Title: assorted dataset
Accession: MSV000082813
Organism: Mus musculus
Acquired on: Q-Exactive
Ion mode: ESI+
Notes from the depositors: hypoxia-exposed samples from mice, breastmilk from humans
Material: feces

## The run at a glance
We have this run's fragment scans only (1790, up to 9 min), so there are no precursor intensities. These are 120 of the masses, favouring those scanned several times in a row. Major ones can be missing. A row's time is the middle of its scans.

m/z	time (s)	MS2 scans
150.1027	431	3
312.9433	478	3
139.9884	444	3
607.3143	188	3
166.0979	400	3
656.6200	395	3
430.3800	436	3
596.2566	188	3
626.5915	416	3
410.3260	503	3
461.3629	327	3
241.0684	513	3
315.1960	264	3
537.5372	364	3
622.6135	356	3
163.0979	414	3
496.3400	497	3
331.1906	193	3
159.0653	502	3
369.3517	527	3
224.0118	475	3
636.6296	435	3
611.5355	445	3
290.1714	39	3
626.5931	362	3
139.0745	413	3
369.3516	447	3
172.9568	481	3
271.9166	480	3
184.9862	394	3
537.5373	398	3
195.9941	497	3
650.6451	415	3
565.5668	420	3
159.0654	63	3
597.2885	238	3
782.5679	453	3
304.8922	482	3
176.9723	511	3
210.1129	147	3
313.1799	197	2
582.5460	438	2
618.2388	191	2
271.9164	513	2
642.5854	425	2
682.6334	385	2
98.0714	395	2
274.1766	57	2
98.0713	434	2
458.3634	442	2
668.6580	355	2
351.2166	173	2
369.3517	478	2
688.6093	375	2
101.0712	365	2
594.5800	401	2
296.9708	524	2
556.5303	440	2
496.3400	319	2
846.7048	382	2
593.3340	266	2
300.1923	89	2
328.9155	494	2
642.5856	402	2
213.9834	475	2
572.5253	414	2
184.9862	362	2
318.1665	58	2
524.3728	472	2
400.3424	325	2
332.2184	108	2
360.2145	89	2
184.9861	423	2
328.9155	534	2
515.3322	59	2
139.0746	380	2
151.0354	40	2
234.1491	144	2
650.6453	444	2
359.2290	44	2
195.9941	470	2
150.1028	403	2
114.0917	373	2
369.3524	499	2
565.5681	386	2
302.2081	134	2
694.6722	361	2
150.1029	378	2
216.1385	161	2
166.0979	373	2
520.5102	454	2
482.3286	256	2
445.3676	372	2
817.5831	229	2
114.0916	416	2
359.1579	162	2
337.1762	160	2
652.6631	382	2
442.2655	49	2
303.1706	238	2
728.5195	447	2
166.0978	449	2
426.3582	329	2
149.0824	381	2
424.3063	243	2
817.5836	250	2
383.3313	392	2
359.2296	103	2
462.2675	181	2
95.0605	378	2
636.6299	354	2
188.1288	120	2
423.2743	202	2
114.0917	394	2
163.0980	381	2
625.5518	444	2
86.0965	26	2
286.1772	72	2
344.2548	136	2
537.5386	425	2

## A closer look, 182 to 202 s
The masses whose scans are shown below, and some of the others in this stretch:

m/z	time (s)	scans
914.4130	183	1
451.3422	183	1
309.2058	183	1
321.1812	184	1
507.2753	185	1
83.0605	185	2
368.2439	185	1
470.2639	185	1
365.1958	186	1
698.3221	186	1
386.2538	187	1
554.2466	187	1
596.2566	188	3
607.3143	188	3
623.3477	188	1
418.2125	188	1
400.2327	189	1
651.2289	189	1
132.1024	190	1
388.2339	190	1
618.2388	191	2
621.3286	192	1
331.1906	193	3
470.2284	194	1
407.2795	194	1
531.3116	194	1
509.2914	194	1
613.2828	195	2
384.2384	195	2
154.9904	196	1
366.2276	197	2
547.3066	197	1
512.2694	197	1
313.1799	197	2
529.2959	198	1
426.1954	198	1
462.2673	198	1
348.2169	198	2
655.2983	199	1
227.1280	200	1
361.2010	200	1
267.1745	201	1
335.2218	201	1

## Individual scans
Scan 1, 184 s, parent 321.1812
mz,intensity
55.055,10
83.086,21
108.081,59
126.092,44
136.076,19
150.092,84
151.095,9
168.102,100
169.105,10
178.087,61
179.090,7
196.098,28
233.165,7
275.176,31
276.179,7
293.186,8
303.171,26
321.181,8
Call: The ion is C17H25N2O4+. Estimated probability 1.00.

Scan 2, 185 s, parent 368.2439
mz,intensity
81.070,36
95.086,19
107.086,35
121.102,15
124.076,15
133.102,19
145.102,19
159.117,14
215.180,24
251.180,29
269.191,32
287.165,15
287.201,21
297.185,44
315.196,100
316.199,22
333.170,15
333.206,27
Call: Ion C20H34NO5+, likely [M+NH4]+ of C20H30O5; structure open. Estimated probability 0.97.

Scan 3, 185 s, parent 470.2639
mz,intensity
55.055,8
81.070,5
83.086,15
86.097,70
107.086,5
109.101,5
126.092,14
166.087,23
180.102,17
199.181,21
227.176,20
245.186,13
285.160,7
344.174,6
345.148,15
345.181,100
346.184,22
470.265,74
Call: Low-mass fragments fit 126.092 C7H12NO+, 107.086 C8H11+, 86.097 C5H12N+, 83.086 C6H11+, 55.055 C4H7+. Commonly read as 86.097 (leucine or isoleucine immonium), though other structures fit.

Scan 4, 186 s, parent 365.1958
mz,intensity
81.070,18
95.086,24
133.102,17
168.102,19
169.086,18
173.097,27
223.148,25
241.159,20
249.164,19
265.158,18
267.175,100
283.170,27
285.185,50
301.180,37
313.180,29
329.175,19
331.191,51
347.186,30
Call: The ion is C20H29O6+. Estimated probability 0.99.

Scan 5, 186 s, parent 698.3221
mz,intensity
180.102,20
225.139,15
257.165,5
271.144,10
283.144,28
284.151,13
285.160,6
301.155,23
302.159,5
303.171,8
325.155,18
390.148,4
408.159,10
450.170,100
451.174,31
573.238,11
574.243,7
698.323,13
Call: Ion C35H48N5O8S+, likely [M+H]+ of C35H47N5O8S; structure open. Estimated probability 0.85. Likely class: Tetrapyrroles and derivatives.

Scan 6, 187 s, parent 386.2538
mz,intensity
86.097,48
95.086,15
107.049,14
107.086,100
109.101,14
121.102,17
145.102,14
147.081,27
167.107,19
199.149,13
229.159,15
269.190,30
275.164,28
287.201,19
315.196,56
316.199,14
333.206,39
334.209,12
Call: Peaks explained: 333.206 C20H29O4+, 315.196 C20H27O3+, 269.190 C19H25O+, 107.086 C8H11+. The ion is C20H36NO6+. Estimated probability 0.98. Likely class: Prenol lipids.

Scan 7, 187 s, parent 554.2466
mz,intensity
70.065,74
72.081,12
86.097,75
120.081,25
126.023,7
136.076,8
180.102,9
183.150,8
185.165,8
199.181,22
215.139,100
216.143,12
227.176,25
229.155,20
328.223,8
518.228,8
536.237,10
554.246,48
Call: Precursor loses H2O to 536.237. Low-mass fragments fit 136.076 C8H10NO+, 120.081 C8H10N+, 86.097 C5H12N+, 72.081 C4H10N+, 70.065 C4H8N+. Commonly read as 120.081 (phenylalanine immonium), 86.097 (leucine or isoleucine immonium), 70.065 (proline immonium), though other structures fit.

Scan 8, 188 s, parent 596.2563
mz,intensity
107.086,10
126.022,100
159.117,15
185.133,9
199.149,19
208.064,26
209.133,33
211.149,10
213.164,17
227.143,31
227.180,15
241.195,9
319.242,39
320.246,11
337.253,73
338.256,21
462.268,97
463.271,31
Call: [M+H]+ of C26H45NO10S2; a weak lead is 3-Sulfocholyltaurine, CC(CCC(=O)NCCS(=O)(=O)O)C1CCC2C3C(O)CC4CC(OS(=O)(=O)O)CCC4(C)C3CC(O)C12C or something close to it. Estimated probability 0.52. Likely class: Steroids and steroid derivatives.
Ranked candidates for C26H45NO10S2 [M+H]+: 3-Sulfocholyltaurine, CC(CCC(=O)NCCS(=O)(=O)O)C1CCC2C3C(O)CC4CC(OS(=O)(=O)O)CCC4(C)C3CC(O)C12C, p=0.40; CC(CCC(=O)NCCS(=O)(=O)O)C1CCC2C3C(OS(=O)(=O)O)CC4CC(O)CCC4(C)C3CC(O)C12C, p=0.13; CC(CCC(=O)NCCS(=O)(=O)O)C1CCC2C3C(OS(=O)(=O)O)C(O)C4CC(O)CCC4(C)C3CCC12C, p=0.06; not listed, p=0.41

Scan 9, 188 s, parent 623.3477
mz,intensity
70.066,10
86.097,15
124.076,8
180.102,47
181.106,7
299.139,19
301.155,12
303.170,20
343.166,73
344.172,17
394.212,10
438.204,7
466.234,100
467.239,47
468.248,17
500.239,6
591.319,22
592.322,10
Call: Tentative composition C34H47N4O7+. Estimated probability 0.66.

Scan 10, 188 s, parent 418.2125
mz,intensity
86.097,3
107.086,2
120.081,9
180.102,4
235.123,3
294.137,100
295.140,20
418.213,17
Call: Low-mass fragments fit 120.081 C8H10N+. Ranked ion formulas (unconfirmed): C25H28N3O3+ 0.42.

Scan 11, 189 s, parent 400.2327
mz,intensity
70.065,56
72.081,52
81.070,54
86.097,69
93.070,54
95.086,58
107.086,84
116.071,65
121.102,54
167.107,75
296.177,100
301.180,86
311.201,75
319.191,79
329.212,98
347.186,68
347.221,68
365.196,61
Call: Precursor loses H2O + NH3 to 365.196. The ion is C20H34NO7+. Estimated probability 0.93.

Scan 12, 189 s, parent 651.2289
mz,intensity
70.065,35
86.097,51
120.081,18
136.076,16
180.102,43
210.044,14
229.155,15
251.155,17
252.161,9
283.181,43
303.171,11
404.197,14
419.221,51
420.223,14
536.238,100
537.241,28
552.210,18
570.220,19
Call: Low-mass fragments fit 136.076 C8H10NO+, 120.081 C8H10N+, 86.097 C5H12N+, 70.065 C4H8N+. Commonly read as 136.076 (tyrosine immonium), 120.081 (phenylalanine immonium), 86.097 (leucine or isoleucine immonium), though other structures fit.

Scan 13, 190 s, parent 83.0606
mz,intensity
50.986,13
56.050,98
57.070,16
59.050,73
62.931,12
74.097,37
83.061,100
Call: Precursor loses HCN to 56.050. Tentatively Fomepizole, Cc1cn[nH]c1 (C4H6N2, [M+H]+).

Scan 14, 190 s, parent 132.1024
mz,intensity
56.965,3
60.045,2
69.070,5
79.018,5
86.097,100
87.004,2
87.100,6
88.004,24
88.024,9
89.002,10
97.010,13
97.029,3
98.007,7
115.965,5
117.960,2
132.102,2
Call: Ion C6H14NO2+, likely [M+H]+ of C6H13NO2; structure open. Estimated probability 0.98. Likely class: Carboxylic acids and derivatives.
Ranked candidates for C6H13NO2 [M+H]+: Leucine, CC(C)CC(N)C(=O)O, p=0.07; Isoleucine, CCC(C)C(N)C(=O)O, p=0.06; Norleucine, CCCCC(N)C(=O)O, p=0.04; not listed, p=0.83

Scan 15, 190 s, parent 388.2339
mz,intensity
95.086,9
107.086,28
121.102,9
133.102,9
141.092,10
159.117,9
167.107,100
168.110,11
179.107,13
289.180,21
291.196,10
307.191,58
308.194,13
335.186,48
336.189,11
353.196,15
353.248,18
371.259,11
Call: Precursor loses H2O + NH3 to 353.196. Assigned product ions: 335.186 C19H27O5+, 307.191 C18H27O4+, 167.107 C10H15O2+. Ion C19H34NO7+, likely [M+NH4]+ of C19H30O7; structure open. Estimated probability 0.78.

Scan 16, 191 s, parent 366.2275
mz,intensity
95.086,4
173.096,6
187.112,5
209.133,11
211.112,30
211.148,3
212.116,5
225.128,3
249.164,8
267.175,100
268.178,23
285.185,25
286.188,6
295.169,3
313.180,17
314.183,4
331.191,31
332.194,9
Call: Fragments: 331.191 C20H27O4+, 267.175 C19H23O+. Ion C20H32NO5+, likely [M+NH4]+ of C20H28O5; structure open. Estimated probability 0.95. Likely class: Prenol lipids.

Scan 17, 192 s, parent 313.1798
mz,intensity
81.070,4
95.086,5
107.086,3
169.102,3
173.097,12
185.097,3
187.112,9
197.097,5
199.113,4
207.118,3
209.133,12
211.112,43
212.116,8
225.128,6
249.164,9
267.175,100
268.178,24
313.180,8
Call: Appears at about the same time as scan 16, and together they fit one molecule, C20H28O5, as [M+NH4]+ there and [M+H-2H2O]+ here. That would make the ion C20H25O3+.

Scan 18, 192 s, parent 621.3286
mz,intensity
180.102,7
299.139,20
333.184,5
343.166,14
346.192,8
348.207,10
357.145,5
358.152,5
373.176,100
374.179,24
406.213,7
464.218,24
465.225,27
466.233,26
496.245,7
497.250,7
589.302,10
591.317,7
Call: Precursor loses CH4O to 589.302. Assigned ions: 466.233 C26H32N3O5+, 464.218 C26H30N3O5+, 373.176 C20H25N2O5+. Tentative composition C34H45N4O7+. Estimated probability 0.74.

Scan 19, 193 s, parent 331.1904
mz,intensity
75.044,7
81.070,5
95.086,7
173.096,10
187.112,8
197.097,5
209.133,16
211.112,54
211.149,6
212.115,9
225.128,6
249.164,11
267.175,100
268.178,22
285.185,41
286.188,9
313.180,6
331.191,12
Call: Comes out with scan 16, and the two masses fit one molecule, C20H28O5, as [M+NH4]+ there and [M+H-H2O]+ here. That would make the ion C20H27O4+.

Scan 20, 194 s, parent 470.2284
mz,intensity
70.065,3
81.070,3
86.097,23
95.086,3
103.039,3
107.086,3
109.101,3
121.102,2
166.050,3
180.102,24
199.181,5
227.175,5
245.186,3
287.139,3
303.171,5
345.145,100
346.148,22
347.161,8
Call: Low-mass fragments fit 86.097 C5H12N+. Commonly read as 86.097 (leucine or isoleucine immonium), though other structures fit. Ranked ion formulas (unconfirmed): C25H32N3O6+ 0.20.

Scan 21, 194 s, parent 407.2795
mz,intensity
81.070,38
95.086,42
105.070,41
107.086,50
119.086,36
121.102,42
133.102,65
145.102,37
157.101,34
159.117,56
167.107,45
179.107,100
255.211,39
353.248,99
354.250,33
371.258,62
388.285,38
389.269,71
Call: Precursor loses H2O to 389.269, 2 H2O to 371.258, 3 H2O to 353.248. Low-mass fragments fit 159.117 C12H15+, 133.102 C10H13+, 121.102 C9H13+, 107.086 C8H11+, 95.086 C7H11+.

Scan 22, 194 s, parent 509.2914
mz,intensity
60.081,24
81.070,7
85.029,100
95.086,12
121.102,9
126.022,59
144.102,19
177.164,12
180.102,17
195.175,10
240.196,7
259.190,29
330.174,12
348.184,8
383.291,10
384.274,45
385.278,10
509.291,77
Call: Ion C23H45N2O8S+, likely [M+H]+ of C23H44N2O8S; structure open. Estimated probability 0.97. Likely class: Fatty Acyls.
Ranked candidates for C23H44N2O8S [M+H]+: C[N+](C)(C)CC(CC(=O)[O-])OC(=O)CCCCCCCCCCCCC(=O)NCCS(=O)(=O)O (in silico), p=0.22; not listed, p=0.78

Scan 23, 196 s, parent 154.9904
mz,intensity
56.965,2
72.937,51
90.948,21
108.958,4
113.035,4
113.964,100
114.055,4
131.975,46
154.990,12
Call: Reads as inorganic or metal-containing ion. Estimated probability 0.80.

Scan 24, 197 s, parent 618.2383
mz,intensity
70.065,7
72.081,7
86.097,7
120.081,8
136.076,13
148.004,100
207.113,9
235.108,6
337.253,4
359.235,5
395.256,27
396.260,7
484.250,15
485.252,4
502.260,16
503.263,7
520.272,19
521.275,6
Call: Elutes with scan 8, and together they fit one molecule, C26H45NO10S2, as [M+H]+ there and [M+Na]+ here. [M+Na]+ of C26H45NO10S2; a weak lead is 3-Sulfocholyltaurine, CC(CCC(=O)NCCS(=O)(=O)O)C1CCC2C3C(O)CC4CC(OS(=O)(=O)O)CCC4(C)C3CC(O)C12C or something close to it. Estimated probability 0.51. Likely class: Steroids and steroid derivatives.
Ranked candidates for C26H45NO10S2 [M+Na]+: 3-Sulfocholyltaurine, CC(CCC(=O)NCCS(=O)(=O)O)C1CCC2C3C(O)CC4CC(OS(=O)(=O)O)CCC4(C)C3CC(O)C12C, p=0.14; CC(CCC(=O)NCCS(=O)(=O)O)C1CCC2C3C(OS(=O)(=O)O)CC4CC(O)CCC4(C)C3CC(O)C12C, p=0.04; not listed, p=0.82

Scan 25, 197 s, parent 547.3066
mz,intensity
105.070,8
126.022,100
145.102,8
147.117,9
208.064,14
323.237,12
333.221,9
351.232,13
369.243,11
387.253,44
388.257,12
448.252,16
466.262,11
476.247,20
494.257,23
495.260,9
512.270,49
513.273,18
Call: Precursor loses H2O + NH3 to 512.270. Low-mass fragments fit 147.117 C11H15+, 145.102 C11H13+, 105.070 C8H9+. Ranked ion formulas (unconfirmed): C26H47N2O8S+ 0.08. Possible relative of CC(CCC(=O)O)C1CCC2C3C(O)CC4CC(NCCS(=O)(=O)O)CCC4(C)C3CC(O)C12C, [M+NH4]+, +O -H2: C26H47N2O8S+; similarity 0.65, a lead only.

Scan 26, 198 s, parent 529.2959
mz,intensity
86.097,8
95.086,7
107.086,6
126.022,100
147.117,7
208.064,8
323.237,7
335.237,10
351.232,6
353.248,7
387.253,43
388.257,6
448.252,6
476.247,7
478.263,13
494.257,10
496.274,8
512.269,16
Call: Precursor loses NH3 to 512.269. Tentative composition C26H45N2O7S+. This ion alone may not settle the call. Estimated probability 0.84.

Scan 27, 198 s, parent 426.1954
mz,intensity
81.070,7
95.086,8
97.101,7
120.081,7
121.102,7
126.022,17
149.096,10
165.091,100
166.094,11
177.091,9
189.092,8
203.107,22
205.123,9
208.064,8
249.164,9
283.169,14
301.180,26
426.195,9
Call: Fragment formulas: 301.180 C19H25O3+, 203.107 C13H15O2+, 165.091 C10H13O2+. Ion C21H32NO6S+, likely [M+H]+ of C21H31NO6S; structure open. Estimated probability 0.81.

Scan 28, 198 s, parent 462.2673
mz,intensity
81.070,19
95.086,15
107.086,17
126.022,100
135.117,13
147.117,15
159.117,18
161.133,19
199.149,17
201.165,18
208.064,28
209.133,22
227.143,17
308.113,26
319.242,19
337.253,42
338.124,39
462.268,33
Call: Assigned ions: 337.253 C24H33O+, 209.133 C16H17+, 208.064 C7H14NO4S+, 161.133 C12H17+, 126.022 C2H8NO3S+, 81.070 C6H9+. Tentative composition C26H40NO4S+. Possibly formed in the source. Estimated probability 0.64.

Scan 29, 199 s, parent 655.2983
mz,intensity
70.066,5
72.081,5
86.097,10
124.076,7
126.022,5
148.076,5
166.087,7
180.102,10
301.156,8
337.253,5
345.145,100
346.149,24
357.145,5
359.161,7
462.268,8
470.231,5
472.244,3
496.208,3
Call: Low-mass fragments fit 124.076 C7H10NO+, 86.097 C5H12N+. Ranked ion formulas (unconfirmed): C33H43N4O10+ 0.09.

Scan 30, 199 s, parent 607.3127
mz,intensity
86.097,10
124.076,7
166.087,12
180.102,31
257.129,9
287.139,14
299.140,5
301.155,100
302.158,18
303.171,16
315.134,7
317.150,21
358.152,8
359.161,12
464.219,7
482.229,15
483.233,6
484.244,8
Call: Ion C33H43N4O7+, likely [M+H]+ of C33H42N4O7; structure open. Estimated probability 0.72. Likely class: Tetrapyrroles and derivatives.

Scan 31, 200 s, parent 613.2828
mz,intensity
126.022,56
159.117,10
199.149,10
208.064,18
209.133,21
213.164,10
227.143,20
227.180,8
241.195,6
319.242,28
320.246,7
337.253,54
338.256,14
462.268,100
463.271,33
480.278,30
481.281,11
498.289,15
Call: Peaks explained: 227.143 C16H19O+, 126.022 C2H8NO3S+. The ion is C26H49N2O10S2+. Estimated probability 0.99. Likely class: Steroids and steroid derivatives.

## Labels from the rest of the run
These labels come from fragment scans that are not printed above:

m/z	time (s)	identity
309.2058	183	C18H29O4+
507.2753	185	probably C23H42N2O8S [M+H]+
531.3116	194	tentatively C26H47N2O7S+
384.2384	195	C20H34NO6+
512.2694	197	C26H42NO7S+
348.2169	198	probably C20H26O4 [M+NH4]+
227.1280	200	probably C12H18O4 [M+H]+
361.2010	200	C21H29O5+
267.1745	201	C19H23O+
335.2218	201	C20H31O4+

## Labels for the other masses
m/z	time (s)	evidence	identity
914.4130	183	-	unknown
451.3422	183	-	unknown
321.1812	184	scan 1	C17H25N2O4+
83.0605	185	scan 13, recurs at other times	tentatively Fomepizole, C4H6N2 [M+H]+ (perhaps background, or a peak's tail)
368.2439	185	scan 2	probably C20H30O5 [M+NH4]+
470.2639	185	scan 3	unknown
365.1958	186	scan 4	C20H29O6+
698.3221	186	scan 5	probably C35H47N5O8S [M+H]+
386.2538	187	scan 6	C20H36NO6+
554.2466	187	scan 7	unknown
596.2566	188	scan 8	tentatively 3-Sulfocholyltaurine or an isomer, C26H45NO10S2 [M+H]+
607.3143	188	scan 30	probably C33H42N4O7 [M+H]+
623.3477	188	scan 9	tentatively C34H47N4O7+
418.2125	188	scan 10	unknown
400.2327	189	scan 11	C20H34NO7+
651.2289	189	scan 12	unknown
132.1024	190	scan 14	probably C6H13NO2 [M+H]+
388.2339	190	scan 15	probably C19H30O7 [M+NH4]+
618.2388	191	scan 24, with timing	probably [M+Na]+ of the molecule that gives 596.2566 (tentatively 3-Sulfocholyltaurine or an isomer)
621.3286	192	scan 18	tentatively C34H45N4O7+
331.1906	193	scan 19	C20H27O4+
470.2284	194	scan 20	unknown
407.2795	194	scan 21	unknown
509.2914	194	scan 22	probably C23H44N2O8S [M+H]+
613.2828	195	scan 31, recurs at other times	C26H49N2O10S2+ (perhaps background, or a peak's tail)
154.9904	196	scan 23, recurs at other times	probably an inorganic or metal-containing ion (perhaps background, or a peak's tail)
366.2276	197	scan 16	probably C20H28O5 [M+NH4]+
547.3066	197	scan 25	unknown
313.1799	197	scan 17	C20H25O3+
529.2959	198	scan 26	tentatively C26H45N2O7S+
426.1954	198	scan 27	probably C21H31NO6S [M+H]+
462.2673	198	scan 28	tentatively C26H40NO4S+
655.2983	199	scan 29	unknown

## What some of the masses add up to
- At 188 s, 2 masses probably come from one molecule, tentatively 3-Sulfocholyltaurine or an isomer (C26H45NO10S2): 596.2566 [M+H]+ and 618.2388 [M+Na]+.